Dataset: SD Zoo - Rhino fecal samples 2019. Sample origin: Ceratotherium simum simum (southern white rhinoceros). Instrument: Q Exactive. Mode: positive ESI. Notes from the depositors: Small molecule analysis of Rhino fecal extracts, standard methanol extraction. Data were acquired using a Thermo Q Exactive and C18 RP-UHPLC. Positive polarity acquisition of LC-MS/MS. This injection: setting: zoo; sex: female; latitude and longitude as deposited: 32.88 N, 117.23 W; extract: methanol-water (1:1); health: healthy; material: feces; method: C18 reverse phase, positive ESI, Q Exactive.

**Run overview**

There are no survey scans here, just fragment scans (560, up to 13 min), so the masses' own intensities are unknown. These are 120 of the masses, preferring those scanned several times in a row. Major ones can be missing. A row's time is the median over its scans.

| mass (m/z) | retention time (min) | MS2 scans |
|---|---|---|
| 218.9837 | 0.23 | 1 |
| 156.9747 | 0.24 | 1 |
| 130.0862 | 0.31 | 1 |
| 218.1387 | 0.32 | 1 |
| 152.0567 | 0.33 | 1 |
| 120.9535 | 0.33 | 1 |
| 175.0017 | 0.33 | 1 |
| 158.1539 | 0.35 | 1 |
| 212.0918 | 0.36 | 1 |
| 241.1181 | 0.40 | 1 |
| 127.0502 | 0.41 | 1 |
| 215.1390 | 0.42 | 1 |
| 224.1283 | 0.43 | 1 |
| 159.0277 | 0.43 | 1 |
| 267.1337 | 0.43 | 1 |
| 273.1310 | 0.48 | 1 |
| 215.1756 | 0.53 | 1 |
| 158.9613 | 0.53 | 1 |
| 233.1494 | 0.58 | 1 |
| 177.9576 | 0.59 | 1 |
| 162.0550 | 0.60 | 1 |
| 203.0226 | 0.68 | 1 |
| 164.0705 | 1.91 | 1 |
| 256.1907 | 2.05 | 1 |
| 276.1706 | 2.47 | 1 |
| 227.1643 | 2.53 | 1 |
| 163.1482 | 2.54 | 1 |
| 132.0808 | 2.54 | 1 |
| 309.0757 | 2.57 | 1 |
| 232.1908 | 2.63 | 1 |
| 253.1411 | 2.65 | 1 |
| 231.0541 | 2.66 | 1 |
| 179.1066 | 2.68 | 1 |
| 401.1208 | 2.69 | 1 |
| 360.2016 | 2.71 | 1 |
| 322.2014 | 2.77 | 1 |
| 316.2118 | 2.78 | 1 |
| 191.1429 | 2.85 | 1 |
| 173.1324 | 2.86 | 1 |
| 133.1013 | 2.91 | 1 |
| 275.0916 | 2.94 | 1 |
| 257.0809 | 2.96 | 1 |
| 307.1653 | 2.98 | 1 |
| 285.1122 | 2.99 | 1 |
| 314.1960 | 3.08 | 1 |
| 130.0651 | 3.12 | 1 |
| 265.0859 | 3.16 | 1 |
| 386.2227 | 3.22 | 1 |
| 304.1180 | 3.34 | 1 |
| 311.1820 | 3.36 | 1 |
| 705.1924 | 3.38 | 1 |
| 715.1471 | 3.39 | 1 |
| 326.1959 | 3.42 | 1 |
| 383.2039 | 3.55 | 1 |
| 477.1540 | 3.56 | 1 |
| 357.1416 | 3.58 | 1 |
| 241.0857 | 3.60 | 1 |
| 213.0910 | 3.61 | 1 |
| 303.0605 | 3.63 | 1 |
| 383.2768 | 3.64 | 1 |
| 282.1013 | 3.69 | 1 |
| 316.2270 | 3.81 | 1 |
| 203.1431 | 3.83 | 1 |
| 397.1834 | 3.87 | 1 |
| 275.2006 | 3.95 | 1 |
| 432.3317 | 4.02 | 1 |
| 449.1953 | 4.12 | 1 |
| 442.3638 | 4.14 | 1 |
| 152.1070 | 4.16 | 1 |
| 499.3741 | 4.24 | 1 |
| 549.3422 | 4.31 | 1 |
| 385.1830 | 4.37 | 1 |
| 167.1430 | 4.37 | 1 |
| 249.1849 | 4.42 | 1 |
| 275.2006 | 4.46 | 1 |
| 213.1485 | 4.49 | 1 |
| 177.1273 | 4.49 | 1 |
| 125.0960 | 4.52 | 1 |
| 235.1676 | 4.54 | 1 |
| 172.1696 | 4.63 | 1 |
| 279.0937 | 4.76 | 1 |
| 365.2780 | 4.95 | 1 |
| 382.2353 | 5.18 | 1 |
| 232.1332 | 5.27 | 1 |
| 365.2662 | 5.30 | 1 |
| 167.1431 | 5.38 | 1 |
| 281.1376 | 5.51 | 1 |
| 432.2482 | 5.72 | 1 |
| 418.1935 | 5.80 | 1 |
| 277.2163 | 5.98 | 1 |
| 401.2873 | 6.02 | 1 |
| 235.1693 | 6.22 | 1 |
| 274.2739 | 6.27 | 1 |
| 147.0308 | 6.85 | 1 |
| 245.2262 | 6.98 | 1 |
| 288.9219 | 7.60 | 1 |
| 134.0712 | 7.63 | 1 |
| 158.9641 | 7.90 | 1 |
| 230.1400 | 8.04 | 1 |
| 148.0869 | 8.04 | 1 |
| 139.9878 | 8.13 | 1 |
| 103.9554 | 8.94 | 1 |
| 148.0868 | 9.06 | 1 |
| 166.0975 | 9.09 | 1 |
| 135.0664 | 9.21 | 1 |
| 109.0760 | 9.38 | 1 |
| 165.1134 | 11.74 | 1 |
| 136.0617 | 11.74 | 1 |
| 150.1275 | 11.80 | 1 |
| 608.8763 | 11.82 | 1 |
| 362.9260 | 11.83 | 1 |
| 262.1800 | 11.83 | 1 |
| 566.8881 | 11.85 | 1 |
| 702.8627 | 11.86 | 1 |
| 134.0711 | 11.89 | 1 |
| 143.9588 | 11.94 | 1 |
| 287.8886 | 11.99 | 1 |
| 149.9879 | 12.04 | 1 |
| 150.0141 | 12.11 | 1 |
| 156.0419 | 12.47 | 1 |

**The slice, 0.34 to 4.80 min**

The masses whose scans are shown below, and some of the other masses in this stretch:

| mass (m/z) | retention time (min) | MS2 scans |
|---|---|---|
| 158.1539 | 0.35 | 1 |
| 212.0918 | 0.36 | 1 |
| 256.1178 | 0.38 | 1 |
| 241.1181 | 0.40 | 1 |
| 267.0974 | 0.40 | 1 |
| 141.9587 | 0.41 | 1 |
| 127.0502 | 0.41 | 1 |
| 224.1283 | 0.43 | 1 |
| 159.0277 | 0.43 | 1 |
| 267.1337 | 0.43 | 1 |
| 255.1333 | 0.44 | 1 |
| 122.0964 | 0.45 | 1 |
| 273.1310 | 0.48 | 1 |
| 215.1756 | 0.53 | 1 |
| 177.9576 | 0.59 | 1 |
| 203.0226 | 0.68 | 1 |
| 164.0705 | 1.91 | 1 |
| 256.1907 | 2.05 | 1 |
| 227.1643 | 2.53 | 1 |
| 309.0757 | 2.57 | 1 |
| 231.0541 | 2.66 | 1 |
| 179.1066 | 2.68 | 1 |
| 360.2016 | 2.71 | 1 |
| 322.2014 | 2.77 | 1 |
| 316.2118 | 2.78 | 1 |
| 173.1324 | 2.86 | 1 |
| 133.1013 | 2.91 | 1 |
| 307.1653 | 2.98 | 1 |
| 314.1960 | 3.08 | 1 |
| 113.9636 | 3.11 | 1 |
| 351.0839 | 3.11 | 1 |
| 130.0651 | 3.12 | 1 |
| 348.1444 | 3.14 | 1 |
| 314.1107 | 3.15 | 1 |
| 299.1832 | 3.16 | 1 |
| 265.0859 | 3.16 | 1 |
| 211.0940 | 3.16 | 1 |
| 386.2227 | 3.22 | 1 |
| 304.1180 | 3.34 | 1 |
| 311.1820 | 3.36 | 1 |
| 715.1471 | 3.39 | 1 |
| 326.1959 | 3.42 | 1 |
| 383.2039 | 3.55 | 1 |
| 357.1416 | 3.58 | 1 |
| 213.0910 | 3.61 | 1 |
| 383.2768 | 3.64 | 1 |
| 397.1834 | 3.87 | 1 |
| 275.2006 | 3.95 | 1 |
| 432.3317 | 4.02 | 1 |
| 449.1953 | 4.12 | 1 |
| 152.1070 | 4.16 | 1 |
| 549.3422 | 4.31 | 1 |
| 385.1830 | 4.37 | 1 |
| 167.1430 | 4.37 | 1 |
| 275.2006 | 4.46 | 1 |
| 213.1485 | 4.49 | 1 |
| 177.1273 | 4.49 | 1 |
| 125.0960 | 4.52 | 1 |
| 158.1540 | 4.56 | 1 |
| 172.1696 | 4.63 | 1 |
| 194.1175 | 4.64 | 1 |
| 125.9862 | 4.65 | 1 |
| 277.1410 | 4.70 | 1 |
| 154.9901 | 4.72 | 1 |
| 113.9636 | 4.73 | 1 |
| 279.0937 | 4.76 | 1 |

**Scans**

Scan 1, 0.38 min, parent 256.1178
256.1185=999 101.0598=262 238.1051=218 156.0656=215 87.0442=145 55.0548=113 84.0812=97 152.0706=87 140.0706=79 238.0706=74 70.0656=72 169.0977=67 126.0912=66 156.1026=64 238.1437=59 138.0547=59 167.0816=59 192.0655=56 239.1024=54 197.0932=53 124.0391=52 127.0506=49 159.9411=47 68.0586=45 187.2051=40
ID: C12H18NO5+; most likely C12H17NO5 as [M+H]+. No structure assigned.
Assigned peaks:
m/z 55.0548 C4H7+
m/z 70.0656 C4H8N+
m/z 84.0812 C5H10N+
m/z 87.0442 C4H7O2+
m/z 101.0598 C5H9O2+
m/z 124.0391 C6H6NO2+
m/z 126.0912 C7H12NO+
m/z 138.0547 C7H8NO2+
m/z 140.0706 C7H10NO2+
m/z 152.0706 C8H10NO2+
m/z 156.0656 C7H10NO3+
m/z 156.1026 C8H14NO2+
m/z 192.0655 C10H10NO3+
m/z 256.1185 C12H18NO5+ (precursor)

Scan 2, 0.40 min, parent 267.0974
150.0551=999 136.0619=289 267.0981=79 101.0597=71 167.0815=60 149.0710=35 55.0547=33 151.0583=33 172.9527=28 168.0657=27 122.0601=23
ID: Ranked ion formulas (unconfirmed): C12H15N2O5+, score 0.81. The first would be C12H14N2O5 as [M+H]+. If C12H15N2O5+: peaks explained: 167.0815 C8H11N2O2+, 150.0551 C8H8NO2+, 101.0597 C5H9O2+.

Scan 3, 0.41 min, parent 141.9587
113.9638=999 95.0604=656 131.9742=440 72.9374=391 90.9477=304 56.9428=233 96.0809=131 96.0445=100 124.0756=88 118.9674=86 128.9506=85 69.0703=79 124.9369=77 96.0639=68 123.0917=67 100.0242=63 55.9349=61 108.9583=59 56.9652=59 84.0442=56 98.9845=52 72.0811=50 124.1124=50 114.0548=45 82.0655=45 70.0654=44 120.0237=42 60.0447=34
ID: Reads as iron adduct ion (FeC3H4NO2+).

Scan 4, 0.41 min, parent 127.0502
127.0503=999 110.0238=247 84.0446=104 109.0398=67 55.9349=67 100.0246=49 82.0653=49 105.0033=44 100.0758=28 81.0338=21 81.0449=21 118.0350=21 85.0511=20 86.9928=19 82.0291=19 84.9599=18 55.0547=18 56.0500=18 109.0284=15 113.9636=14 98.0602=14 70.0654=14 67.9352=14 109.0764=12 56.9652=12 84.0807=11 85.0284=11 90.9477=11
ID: [M+H]+ of C5H6N2O2; best candidate, uncertain: Thymine, Cc1cnc(O)nc1O. This scan alone may not settle the call.
Assigned peaks:
m/z 55.0547 C4H7+
m/z 56.0500 C3H6N+
m/z 81.0449 C4H5N2+
m/z 82.0291 C4H4NO+
m/z 84.0446 C4H6NO+
m/z 85.0284 C4H5O2+
m/z 109.0398 C5H5N2O+
m/z 110.0238 C5H4NO2+
m/z 127.0503 C5H7N2O2+ (precursor)
Structure candidates for C5H6N2O2 [M+H]+, most likely first:
Thymine, Cc1cnc(O)nc1O: 0.55
5-methyl-1,2-dihydropyridazine-3,4-dione, Cc1c[nH][nH]c(=O)c1=O: 0.10
6-hydroxy-5-methyl-1H-pyrazin-2-one, Cc1ncc(=O)[nH]c1O: 0.03
something else: 0.32

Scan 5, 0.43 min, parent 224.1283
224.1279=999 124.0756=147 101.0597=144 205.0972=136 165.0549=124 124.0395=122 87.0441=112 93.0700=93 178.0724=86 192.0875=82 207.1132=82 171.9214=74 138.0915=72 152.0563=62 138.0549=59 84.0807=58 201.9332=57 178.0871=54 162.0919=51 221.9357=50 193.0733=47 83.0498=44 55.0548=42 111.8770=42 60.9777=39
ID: Tentative composition C12H18NO3+.
Assigned peaks:
m/z 55.0548 C4H7+
m/z 83.0498 C5H7O+
m/z 84.0807 C5H10N+
m/z 87.0441 C4H7O2+
m/z 93.0700 C7H9+
m/z 101.0597 C5H9O2+
m/z 124.0395 C6H6NO2+
m/z 124.0756 C7H10NO+
m/z 138.0549 C7H8NO2+
m/z 138.0915 C8H12NO+
m/z 162.0919 C10H12NO+
m/z 165.0549 C9H9O3+
m/z 178.0871 C10H12NO2+
m/z 224.1279 C12H18NO3+ (precursor)

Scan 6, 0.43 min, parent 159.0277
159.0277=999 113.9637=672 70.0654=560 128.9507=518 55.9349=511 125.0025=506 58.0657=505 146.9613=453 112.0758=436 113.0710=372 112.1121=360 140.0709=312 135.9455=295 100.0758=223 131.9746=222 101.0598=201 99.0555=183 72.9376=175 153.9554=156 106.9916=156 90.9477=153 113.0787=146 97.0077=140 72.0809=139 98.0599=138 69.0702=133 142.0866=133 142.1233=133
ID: Unknown.

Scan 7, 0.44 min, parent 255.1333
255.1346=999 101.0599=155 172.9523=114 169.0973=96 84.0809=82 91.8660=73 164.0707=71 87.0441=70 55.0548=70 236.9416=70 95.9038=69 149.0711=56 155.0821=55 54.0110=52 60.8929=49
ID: Tentative composition C12H19N2O4+. This scan alone may not settle the call.
Assigned peaks:
m/z 55.0548 C4H7+
m/z 84.0809 C5H10N+
m/z 87.0441 C4H7O2+
m/z 101.0599 C5H9O2+
m/z 149.0711 C8H9N2O+
m/z 155.0821 C7H11N2O2+
m/z 164.0707 C9H10NO2+
m/z 169.0973 C8H13N2O2+
m/z 255.1346 C12H19N2O4+ (precursor)

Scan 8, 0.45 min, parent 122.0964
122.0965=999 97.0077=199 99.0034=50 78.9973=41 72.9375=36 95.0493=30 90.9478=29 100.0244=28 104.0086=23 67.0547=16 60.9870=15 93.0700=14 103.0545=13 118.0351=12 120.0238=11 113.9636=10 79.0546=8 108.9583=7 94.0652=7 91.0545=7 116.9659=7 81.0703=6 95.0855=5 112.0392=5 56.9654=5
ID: Ion formula C8H12N+; adduct and structure open. This scan alone may not settle the call.

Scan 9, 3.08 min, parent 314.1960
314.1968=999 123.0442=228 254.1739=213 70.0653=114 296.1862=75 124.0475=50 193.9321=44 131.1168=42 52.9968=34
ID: Ion formula C16H28NO5+; adduct and structure open. This scan alone may not settle the call.
Assigned peaks:
m/z 70.0653 C4H8N+
m/z 123.0442 C7H7O2+
m/z 296.1862 C16H26NO4+
m/z 314.1968 C16H28NO5+ (precursor)

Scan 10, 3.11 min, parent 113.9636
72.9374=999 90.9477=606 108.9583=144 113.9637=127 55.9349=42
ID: Reads as iron adduct ion (FeC2H4NO+).

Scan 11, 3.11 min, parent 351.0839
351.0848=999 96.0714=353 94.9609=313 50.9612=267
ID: Tentative composition C18H16NaO6+.

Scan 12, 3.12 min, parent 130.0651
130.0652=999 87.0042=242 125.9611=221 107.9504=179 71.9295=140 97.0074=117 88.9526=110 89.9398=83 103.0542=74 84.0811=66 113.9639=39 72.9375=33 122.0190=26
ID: Tentative composition C9H8N+. Much of the strong signal is not assigned to this ion.

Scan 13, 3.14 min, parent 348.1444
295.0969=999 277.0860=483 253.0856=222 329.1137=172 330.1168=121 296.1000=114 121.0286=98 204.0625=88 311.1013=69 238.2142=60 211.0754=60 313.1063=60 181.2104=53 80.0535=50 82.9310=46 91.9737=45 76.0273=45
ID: C18H22NO6+; most likely C18H18O6 as [M+NH4]+. No structure assigned.
Assigned peaks:
m/z 121.0286 C7H5O2+
m/z 211.0754 C14H11O2+
m/z 253.0856 C16H13O3+
m/z 277.0860 C18H13O3+
m/z 295.0969 C18H15O4+
m/z 313.1063 C18H17O5+
Structure candidates for C18H18O6 [M+NH4]+, most likely first:
O=C(O)CCc1ccc(O)c(-c2cc(CCC(=O)O)ccc2O)c1: 0.12
something else: 0.88

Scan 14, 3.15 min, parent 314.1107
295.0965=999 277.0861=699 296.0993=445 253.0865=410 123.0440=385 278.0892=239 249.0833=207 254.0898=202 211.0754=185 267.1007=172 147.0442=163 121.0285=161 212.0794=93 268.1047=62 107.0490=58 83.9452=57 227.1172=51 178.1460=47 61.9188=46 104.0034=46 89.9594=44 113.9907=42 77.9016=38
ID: Tentative composition C18H17O5+. What was isolated is the M+1 isotope of that ion.

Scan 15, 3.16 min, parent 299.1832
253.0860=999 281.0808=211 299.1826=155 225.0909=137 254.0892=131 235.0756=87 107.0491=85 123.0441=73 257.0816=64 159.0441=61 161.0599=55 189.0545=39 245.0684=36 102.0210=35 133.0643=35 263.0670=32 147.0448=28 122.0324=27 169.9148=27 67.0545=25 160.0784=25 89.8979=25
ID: Unknown.

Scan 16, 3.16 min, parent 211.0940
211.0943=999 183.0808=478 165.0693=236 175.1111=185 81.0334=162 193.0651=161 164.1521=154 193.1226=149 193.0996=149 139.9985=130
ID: Ion formula C9H16NaO4+; adduct and structure open. This scan alone may not settle the call.

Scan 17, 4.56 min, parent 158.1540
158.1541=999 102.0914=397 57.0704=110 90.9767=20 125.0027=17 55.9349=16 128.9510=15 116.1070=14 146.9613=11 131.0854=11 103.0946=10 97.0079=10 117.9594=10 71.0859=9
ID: C9H20NO+; most likely C9H19NO as [M+H]+. No structure assigned. This scan alone may not settle the call.
Assigned peaks:
m/z 57.0704 C4H9+
m/z 102.0914 C5H12NO+
m/z 158.1541 C9H20NO+ (precursor)
Structure candidates for C9H19NO [M+H]+, most likely first:
3-methyl-N-(2-methylpropyl)butanamide, CC(C)CNC(=O)CC(C)C: 0.04
N,N-dibutylformamide, CCCCN(C=O)CCCC: 0.04
N-(2-methylpropyl)pentanamide, CCCCC(=O)NCC(C)C: 0.04
something else: 0.88

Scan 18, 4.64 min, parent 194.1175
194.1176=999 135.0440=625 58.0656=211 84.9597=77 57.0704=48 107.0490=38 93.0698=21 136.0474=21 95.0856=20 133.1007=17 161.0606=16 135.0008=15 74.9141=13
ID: [M]+ of C11H16NO2; best candidate, uncertain: (4-carboxyphenyl)methyl-trimethylazanium, C[N+](C)(C)Cc1ccc(C(=O)O)cc1.
Assigned peaks:
m/z 57.0704 C4H9+
m/z 58.0656 C3H8N+
m/z 107.0490 C7H7O+
m/z 135.0440 C8H7O2+
m/z 194.1176 C11H16NO2+ (precursor)
Structure candidates for C11H16NO2 [M]+, most likely first:
(4-carboxyphenyl)methyl-trimethylazanium, C[N+](C)(C)Cc1ccc(C(=O)O)cc1: 0.56
(3-carboxyphenyl)methyl-trimethylazanium, C[N+](C)(C)Cc1cccc(C(=O)O)c1: 0.06
something else: 0.38

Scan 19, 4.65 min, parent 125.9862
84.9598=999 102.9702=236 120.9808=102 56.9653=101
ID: Reads as calcium adduct ion (CaC3H4NO2+).

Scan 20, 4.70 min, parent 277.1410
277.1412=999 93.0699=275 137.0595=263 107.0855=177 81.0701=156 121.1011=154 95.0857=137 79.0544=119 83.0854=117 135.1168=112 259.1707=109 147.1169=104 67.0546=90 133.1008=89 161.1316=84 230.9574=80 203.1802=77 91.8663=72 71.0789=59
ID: C14H22NaO4+; most likely C14H22O4 as [M+Na]+. No structure assigned. Another ion of the same compound would help confirm this.
Assigned peaks:
m/z 67.0546 C5H7+
m/z 79.0544 C6H7+
m/z 81.0701 C6H9+
m/z 83.0854 C6H11+
m/z 93.0699 C7H9+
m/z 95.0857 C7H11+
m/z 107.0855 C8H11+
m/z 121.1011 C9H13+
m/z 133.1008 C10H13+
m/z 135.1168 C10H15+
m/z 137.0595 C8H9O2+
m/z 147.1169 C11H15+
m/z 161.1316 C12H17+
m/z 277.1412 C14H22NaO4+ (precursor)

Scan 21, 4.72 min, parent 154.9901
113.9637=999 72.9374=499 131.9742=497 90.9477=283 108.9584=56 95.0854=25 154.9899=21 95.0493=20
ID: Reads as inorganic or metal-containing ion.

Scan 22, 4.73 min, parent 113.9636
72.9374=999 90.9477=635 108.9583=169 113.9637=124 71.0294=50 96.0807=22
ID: Reads as iron adduct ion (FeC2H4NO+).

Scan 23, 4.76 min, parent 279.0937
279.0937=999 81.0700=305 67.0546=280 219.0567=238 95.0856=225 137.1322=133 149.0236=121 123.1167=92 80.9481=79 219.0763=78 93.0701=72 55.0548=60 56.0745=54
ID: Ion formula C18H16OP+; adduct and structure open.

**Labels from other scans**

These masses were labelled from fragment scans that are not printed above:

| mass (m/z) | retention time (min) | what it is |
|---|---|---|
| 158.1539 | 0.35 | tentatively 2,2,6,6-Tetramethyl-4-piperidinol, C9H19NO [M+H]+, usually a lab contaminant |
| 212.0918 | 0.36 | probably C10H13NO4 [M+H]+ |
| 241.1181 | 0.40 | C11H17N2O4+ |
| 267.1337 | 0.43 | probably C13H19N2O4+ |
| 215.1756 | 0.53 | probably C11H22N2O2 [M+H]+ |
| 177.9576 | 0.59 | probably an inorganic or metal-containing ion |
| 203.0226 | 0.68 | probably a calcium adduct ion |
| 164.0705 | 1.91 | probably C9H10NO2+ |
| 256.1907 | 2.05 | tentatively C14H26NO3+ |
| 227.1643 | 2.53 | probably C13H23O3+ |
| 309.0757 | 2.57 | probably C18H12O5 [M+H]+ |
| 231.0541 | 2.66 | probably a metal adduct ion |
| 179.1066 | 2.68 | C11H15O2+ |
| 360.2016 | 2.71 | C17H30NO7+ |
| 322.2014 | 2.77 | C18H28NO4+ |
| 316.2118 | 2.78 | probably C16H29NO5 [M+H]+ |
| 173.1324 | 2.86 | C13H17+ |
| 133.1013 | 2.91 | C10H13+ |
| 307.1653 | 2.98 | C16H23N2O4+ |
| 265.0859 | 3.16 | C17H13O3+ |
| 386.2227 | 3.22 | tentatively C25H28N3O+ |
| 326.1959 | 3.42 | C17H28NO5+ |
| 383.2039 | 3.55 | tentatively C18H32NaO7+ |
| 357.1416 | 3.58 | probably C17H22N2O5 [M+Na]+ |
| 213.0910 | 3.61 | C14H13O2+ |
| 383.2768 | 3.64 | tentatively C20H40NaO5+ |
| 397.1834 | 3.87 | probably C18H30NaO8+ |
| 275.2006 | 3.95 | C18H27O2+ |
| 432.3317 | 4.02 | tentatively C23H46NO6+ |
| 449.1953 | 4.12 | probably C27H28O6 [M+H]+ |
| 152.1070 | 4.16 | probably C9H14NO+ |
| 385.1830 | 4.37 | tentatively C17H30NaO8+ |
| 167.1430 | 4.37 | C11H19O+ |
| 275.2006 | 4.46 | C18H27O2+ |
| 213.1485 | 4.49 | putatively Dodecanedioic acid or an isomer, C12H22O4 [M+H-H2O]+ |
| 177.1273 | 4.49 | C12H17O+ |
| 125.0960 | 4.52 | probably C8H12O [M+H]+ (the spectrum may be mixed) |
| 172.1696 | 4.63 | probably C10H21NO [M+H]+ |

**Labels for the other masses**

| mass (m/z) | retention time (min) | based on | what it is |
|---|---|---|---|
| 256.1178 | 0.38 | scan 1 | probably C12H17NO5 [M+H]+ |
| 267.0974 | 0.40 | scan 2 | unknown |
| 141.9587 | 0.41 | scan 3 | probably an iron adduct ion |
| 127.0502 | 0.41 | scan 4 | tentatively Thymine, C5H6N2O2 [M+H]+ |
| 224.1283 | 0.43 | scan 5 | tentatively C12H18NO3+ |
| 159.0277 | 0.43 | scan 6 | unknown |
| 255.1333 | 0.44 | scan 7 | tentatively C12H19N2O4+ |
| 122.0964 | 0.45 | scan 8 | probably C8H12N+ |
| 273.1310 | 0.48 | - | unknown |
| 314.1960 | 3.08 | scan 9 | probably C16H28NO5+ |
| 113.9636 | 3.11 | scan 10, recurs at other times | probably an iron adduct ion (perhaps background, or a peak's tail) |
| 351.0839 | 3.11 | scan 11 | tentatively C18H16NaO6+ |
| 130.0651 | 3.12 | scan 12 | tentatively C9H8N+ (the spectrum may be mixed) |
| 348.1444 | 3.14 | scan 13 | probably C18H18O6 [M+NH4]+ |
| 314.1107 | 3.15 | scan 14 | perhaps an isotope peak of C18H17O5+ |
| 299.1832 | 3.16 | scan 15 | unknown |
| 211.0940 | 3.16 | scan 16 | probably C9H16NaO4+ |
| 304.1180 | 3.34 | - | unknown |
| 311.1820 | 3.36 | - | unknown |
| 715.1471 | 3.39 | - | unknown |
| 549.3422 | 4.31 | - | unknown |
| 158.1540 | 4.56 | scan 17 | probably C9H19NO [M+H]+ |
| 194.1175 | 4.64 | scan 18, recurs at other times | tentatively (4-carboxyphenyl)methyl-trimethylazanium, C11H16NO2 [M]+, usually a lab contaminant (perhaps background, or a peak's tail) |
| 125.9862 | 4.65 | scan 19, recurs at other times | probably a calcium adduct ion (perhaps background, or a peak's tail) |
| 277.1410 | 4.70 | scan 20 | probably C14H22O4 [M+Na]+ |
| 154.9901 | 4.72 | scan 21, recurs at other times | probably an inorganic or metal-containing ion (perhaps background, or a peak's tail) |
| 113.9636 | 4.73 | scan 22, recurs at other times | probably an iron adduct ion (perhaps background, or a peak's tail) |
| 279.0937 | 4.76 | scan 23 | probably C18H16OP+ |